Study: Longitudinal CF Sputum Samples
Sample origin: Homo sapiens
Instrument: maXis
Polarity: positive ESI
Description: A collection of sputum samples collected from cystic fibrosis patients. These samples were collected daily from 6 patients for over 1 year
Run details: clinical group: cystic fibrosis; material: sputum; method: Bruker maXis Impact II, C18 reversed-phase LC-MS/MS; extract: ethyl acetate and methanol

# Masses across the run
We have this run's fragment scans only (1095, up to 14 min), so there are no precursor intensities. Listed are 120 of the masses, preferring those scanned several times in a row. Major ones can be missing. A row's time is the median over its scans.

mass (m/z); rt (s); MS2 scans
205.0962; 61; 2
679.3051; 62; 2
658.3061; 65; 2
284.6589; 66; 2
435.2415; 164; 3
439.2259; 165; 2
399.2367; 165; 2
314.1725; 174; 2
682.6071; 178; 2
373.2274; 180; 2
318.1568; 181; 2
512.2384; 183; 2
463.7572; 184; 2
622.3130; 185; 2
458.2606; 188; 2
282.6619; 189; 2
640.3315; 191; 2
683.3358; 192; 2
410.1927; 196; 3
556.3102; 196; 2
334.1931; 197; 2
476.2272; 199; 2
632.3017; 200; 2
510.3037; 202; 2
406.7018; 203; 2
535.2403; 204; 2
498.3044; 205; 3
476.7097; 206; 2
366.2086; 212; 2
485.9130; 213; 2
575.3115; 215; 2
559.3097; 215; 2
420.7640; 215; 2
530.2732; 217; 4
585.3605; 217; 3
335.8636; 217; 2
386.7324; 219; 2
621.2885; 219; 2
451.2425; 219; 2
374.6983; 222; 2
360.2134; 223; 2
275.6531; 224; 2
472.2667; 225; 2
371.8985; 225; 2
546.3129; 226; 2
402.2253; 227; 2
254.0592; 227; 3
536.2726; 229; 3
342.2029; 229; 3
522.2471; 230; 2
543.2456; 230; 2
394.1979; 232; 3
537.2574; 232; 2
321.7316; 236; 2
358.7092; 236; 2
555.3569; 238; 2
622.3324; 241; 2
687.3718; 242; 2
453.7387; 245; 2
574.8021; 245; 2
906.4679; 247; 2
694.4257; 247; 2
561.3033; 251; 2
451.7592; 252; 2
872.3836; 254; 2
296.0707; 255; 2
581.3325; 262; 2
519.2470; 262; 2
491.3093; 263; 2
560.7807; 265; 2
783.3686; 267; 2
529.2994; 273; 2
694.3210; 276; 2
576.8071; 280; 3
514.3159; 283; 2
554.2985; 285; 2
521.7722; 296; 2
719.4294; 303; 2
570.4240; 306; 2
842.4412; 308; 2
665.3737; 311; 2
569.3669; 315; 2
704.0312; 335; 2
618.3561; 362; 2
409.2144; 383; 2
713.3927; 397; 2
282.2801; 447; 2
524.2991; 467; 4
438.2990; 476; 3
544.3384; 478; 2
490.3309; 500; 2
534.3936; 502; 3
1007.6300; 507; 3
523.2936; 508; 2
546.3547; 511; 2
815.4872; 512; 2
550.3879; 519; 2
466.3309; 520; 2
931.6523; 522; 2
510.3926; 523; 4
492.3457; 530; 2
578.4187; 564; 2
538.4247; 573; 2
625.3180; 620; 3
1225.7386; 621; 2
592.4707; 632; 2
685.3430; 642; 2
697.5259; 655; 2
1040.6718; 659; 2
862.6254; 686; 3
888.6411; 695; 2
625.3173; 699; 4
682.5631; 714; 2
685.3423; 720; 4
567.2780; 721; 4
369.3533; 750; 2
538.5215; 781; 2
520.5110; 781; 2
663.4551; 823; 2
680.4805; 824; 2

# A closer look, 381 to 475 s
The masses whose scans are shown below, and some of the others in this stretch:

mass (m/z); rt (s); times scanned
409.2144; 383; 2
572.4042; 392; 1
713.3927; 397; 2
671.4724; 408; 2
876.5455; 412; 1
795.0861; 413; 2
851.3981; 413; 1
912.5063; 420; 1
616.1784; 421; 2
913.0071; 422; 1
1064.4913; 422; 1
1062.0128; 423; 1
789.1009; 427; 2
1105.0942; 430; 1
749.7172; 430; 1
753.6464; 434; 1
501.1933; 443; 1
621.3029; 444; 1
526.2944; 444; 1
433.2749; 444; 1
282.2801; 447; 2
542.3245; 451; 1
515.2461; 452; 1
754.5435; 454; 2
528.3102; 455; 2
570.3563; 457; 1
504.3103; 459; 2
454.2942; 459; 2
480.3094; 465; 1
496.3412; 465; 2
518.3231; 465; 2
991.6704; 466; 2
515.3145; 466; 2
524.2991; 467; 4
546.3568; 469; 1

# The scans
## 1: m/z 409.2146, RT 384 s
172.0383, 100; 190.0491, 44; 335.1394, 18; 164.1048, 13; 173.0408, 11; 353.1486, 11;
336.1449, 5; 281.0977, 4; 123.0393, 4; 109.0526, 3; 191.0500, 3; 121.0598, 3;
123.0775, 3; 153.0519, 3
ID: Losses from the precursor: C4H8 to 353.1486. Formula candidates: C19H34N2NaO4S+ 0.09. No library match.

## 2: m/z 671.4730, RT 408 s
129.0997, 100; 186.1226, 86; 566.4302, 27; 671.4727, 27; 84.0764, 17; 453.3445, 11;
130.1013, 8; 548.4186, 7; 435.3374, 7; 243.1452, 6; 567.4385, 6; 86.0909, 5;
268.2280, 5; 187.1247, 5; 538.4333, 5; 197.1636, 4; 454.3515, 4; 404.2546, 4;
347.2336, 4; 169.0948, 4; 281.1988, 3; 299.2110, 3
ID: C33H63N6O8+; most likely C33H62N6O8 as [M+H]+. No structure assigned.
Peak assignments: 186.1226 C8H16N3O2+ | 197.1636 C11H21N2O+ | 243.1452 C10H19N4O3+ | 454.3515 C26H48NO5+ | 671.4727 precursor

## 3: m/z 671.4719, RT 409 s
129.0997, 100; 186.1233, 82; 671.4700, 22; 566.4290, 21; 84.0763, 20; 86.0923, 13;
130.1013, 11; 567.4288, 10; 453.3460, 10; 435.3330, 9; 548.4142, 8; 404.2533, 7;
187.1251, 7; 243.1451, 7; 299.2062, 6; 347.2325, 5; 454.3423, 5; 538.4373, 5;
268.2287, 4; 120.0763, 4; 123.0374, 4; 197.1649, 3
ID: C33H63N6O8+; most likely C33H62N6O8 as [M+H]+. No structure assigned. Likely class: Polypeptides.
Peak assignments: 186.1233 C8H16N3O2+ | 243.1451 C10H19N4O3+ | 299.2062 C14H27N4O3+ | 347.2325 C20H31N2O3+ | 567.4288 C27H59N4O8+ | 671.4700 precursor

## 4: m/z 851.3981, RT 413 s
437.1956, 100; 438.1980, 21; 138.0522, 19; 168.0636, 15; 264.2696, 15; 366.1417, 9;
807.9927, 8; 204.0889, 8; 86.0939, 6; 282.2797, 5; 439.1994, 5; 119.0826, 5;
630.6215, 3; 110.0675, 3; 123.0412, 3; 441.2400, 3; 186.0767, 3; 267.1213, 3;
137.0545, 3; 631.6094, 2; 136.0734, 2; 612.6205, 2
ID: Ion formula probably C48H60NaO12+. This scan alone may not settle the call.

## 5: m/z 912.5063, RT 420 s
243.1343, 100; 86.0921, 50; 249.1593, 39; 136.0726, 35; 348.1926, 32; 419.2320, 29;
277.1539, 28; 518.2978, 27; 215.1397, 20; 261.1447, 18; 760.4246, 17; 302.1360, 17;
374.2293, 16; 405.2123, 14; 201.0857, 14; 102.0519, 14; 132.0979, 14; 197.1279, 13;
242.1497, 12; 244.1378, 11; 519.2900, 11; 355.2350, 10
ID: No confident formula. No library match.

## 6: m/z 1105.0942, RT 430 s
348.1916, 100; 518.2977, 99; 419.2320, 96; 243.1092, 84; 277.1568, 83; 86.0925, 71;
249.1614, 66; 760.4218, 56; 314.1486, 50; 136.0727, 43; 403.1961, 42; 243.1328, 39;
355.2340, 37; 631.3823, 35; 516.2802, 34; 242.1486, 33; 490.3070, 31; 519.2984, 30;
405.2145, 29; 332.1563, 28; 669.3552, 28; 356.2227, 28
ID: No confident formula. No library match.

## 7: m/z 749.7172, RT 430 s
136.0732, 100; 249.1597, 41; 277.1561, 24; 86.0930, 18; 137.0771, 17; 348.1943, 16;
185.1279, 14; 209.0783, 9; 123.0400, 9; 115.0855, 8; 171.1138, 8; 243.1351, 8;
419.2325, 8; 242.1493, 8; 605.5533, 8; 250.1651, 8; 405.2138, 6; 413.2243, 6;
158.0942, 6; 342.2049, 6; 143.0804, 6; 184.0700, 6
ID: By mass alone: 143.0804 C6H11N2O2+, 115.0855 C5H11N2O+. No confident formula. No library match.

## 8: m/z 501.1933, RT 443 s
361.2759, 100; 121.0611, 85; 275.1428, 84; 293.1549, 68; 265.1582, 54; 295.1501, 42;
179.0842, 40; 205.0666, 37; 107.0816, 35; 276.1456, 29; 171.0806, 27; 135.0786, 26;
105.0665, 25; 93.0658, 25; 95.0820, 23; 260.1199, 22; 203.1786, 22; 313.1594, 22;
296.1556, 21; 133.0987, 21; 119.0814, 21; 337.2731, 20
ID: Likely Fluticasone propionate, CCC(=O)OC1(C(=O)SCF)C(C)CC2C3CC(F)C4=CC(=O)C=CC4(C)C3(F)C(O)CC21C (C25H31F3O5S, [M+H]+). Likely class: Steroids and steroid derivatives.
Peak assignments: 179.0842 C14H11+ | 203.1786 C15H23+
Possible structures for C25H31F3O5S [M+H]+ (probability): Fluticasone propionate, CCC(=O)OC1(C(=O)SCF)C(C)CC2C3CC(F)C4=CC(=O)C=CC4(C)C3(F)C(O)CC21C, p=0.83 | CC1CC2C3CC(F)C4=CC(=O)C=CC4(C)C3(F)C(O)CC2(C)C1(CC(=O)CO)C(=O)SCF, p=0.04 | other, p=0.13

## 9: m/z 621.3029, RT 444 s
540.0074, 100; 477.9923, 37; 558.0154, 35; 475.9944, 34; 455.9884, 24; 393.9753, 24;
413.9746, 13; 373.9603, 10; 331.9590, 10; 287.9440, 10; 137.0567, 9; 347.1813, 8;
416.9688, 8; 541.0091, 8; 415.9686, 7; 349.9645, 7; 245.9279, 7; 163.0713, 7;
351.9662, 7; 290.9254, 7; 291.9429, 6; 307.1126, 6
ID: Ion formula probably C29H50O12P+. This scan alone may not settle the call. Much of the strong signal is not assigned to this ion.

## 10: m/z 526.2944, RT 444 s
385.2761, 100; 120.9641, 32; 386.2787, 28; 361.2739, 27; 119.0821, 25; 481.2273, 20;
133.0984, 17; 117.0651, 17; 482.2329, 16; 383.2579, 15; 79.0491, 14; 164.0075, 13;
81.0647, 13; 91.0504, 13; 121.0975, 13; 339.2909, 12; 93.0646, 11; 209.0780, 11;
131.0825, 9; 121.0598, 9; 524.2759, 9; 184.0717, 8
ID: Composition C27H45NO7P+; not identified further.

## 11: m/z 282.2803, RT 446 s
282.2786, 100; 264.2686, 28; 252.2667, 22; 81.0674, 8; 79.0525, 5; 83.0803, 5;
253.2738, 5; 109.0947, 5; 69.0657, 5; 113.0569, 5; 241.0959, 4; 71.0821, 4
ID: Composition C18H36NO+; not identified further.
Peak assignments: 252.2667 C17H34N+ | 264.2686 C18H34N+ | 282.2786 precursor

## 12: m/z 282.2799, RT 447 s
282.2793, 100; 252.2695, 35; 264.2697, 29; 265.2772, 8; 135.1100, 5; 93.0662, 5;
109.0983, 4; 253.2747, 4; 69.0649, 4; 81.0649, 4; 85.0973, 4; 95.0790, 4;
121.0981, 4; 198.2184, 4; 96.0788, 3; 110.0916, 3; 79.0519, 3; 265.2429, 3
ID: Ion formula probably C18H36NO+. May be an in-source fragment.

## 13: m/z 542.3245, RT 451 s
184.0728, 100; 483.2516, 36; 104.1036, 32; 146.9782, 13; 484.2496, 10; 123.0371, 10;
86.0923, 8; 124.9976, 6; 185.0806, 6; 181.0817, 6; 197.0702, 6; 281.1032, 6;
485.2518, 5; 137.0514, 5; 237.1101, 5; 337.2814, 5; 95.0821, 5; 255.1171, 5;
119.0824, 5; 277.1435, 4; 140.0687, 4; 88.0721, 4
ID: Ion formula probably C26H50NNaO7P+.

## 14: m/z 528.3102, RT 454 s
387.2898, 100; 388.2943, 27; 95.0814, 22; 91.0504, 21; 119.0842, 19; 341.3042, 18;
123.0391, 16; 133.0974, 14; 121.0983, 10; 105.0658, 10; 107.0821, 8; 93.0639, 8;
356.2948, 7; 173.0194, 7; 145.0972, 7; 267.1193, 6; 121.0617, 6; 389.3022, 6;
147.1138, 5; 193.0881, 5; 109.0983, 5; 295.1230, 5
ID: Fragments are those of a lysophosphatidylethanolamine. Mass fits LPE 22:5, C27H46NO7P, as [M+H]+.
Peak assignments: 119.0842 C9H11+ | 173.0194 C3H10O6P+ | 341.3042 C21H41O3+ | 356.2948 C24H38NO+ | 387.2898 C25H39O3+ | 389.3022 C25H41O3+

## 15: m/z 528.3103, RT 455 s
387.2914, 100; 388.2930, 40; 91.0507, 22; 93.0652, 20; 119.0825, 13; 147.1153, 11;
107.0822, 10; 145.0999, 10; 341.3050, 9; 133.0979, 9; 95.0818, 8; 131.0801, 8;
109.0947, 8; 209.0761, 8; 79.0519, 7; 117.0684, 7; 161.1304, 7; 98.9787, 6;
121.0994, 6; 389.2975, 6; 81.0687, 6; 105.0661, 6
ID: Composition C27H47NO7P+; not identified further. This scan alone may not settle the call.

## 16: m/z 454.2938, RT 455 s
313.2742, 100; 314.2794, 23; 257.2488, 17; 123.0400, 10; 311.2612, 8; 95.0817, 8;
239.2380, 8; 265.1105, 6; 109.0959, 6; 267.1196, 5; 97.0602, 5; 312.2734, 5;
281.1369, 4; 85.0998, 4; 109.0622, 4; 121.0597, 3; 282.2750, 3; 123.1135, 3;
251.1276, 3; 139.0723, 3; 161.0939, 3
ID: [M+H]+ of LPE 16:0, C21H44NO7P (rule-based lipid annotation).
Peak assignments: 313.2742 C19H37O3+

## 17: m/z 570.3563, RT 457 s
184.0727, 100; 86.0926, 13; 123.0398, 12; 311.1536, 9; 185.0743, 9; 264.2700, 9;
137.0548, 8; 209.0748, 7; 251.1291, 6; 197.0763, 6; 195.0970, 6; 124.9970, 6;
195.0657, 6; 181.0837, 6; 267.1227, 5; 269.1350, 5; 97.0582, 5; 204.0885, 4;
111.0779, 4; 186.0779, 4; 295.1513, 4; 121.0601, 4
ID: C30H53NO7P+; most likely C30H52NO7P as [M+H]+. No structure assigned. Likely class: Glycerophospholipids.
Peak assignments: 184.0727 C5H15NO4P+

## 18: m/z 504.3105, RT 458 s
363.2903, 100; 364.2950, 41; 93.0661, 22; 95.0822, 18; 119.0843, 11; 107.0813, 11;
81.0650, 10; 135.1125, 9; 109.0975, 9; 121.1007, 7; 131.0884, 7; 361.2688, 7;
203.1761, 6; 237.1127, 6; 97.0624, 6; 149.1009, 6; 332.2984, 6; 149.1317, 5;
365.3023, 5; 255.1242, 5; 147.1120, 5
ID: Ion formula probably C23H48NNaO7P+. This scan alone may not settle the call.
Peak assignments: 97.0624 C4H10NaO+ | 119.0843 C9H11+ | 121.1007 C9H13+ | 149.1317 C11H17+ | 365.3023 C21H42NaO3+

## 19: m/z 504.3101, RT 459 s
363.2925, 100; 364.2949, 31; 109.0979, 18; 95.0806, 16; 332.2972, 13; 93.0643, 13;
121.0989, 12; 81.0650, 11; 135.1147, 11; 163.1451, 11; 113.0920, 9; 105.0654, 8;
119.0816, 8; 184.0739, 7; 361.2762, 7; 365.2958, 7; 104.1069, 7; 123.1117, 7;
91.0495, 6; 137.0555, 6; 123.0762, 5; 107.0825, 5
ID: Ion formula probably C23H48NNaO7P+. This scan alone may not settle the call.

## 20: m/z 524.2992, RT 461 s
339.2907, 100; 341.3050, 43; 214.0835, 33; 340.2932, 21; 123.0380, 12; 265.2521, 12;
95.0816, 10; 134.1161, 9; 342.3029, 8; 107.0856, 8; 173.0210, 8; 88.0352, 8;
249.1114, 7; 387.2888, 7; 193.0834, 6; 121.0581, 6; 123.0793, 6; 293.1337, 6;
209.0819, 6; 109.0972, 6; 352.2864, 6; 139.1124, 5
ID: Composition C24H47NO9P+; not identified further.

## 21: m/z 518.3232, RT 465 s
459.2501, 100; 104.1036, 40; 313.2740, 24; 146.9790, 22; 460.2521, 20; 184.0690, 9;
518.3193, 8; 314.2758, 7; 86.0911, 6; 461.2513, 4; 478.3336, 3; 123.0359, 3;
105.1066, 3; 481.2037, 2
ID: Composition C24H50NNaO7P+; not identified further.

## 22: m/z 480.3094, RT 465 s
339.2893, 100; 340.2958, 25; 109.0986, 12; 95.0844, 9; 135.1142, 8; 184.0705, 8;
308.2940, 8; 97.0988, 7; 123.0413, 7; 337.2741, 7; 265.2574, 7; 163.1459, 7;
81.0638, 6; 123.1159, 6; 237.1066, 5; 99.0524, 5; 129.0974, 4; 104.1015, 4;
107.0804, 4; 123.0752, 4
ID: Composition C23H47NO7P+; not identified further. This scan alone may not settle the call.
Peak assignments: 95.0844 C7H11+ | 123.1159 C9H15+ | 308.2940 C20H38NO+ | 337.2741 C21H37O3+ | 339.2893 C21H39O3+

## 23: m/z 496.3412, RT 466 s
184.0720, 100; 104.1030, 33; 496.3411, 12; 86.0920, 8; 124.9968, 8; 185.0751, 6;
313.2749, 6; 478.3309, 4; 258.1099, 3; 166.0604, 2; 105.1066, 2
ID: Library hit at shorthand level: LPC 16:0 | C24H50NO7P | [M+H]+.
Peak assignments: 184.0720 C5H15NO4P+ | 258.1099 C8H21NO6P+ | 496.3411 precursor

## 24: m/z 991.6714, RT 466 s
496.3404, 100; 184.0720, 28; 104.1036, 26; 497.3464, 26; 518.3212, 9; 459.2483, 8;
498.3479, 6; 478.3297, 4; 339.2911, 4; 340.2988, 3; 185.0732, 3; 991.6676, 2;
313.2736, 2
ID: Composition C48H101N2O14P2+; not identified further. Likely class: Glycerophospholipids.
Peak assignments: 184.0720 C5H15NO4P+ | 518.3212 C26H49NO7P+ | 991.6676 precursor

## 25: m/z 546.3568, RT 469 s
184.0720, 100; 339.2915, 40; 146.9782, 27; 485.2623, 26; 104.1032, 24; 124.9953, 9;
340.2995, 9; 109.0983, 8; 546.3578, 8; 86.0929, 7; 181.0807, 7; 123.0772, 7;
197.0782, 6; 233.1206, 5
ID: Composition C28H53NO7P+; not identified further. This scan alone may not settle the call.

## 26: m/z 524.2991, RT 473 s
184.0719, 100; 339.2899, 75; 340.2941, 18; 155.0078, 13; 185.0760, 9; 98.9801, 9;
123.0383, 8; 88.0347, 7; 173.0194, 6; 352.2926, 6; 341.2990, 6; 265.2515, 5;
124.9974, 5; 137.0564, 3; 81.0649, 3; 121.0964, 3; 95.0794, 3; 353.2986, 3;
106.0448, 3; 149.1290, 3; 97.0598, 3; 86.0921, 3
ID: C24H47NO9P+; most likely C24H46NO9P as [M+H]+. No structure assigned. Likely class: Glycerophospholipids. This scan alone may not settle the call.
Peak assignments: 173.0194 C3H10O6P+ | 184.0719 C5H15NO4P+ | 265.2515 C18H33O+ | 339.2899 C21H39O3+

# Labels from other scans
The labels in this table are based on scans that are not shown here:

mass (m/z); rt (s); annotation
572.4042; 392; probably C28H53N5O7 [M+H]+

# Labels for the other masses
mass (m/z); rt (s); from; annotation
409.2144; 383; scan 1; unassigned
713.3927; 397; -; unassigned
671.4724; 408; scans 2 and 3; probably C33H62N6O8 [M+H]+
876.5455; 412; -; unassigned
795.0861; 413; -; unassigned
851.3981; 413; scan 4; tentatively C48H60NaO12+
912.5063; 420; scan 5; unassigned
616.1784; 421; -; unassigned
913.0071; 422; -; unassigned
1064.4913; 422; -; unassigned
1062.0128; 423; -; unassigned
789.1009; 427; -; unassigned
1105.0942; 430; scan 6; unassigned
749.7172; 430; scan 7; unassigned
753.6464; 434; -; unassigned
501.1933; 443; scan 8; likely Fluticasone propionate, C25H31F3O5S [M+H]+
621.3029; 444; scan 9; tentatively C29H50O12P+ (the spectrum may be mixed)
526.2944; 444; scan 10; probably C27H45NO7P+
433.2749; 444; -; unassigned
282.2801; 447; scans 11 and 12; C18H36NO+
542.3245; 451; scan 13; tentatively C26H50NNaO7P+
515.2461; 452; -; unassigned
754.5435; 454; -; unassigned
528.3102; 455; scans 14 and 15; LPE 22:5, C27H46NO7P [M+H]+
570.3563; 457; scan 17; probably C30H52NO7P [M+H]+
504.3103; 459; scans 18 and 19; tentatively C23H48NNaO7P+
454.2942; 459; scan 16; LPE 16:0, C21H44NO7P [M+H]+
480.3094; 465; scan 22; probably C23H47NO7P+
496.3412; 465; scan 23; putatively LPC 16:0, C24H50NO7P [M+H]+
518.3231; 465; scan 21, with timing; probably [M+Na]+ of the molecule that gives 496.3412 (putatively LPC 16:0)
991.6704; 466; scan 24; C48H101N2O14P2+
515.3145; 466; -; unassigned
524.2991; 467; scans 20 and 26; probably C24H46NO9P [M+H]+
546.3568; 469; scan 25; probably C28H53NO7P+

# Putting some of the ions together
- At 465 s, 2 masses probably come from one molecule, putatively LPC 16:0 (C24H50NO7P): 496.3412 [M+H]+ and 518.3231 [M+Na]+.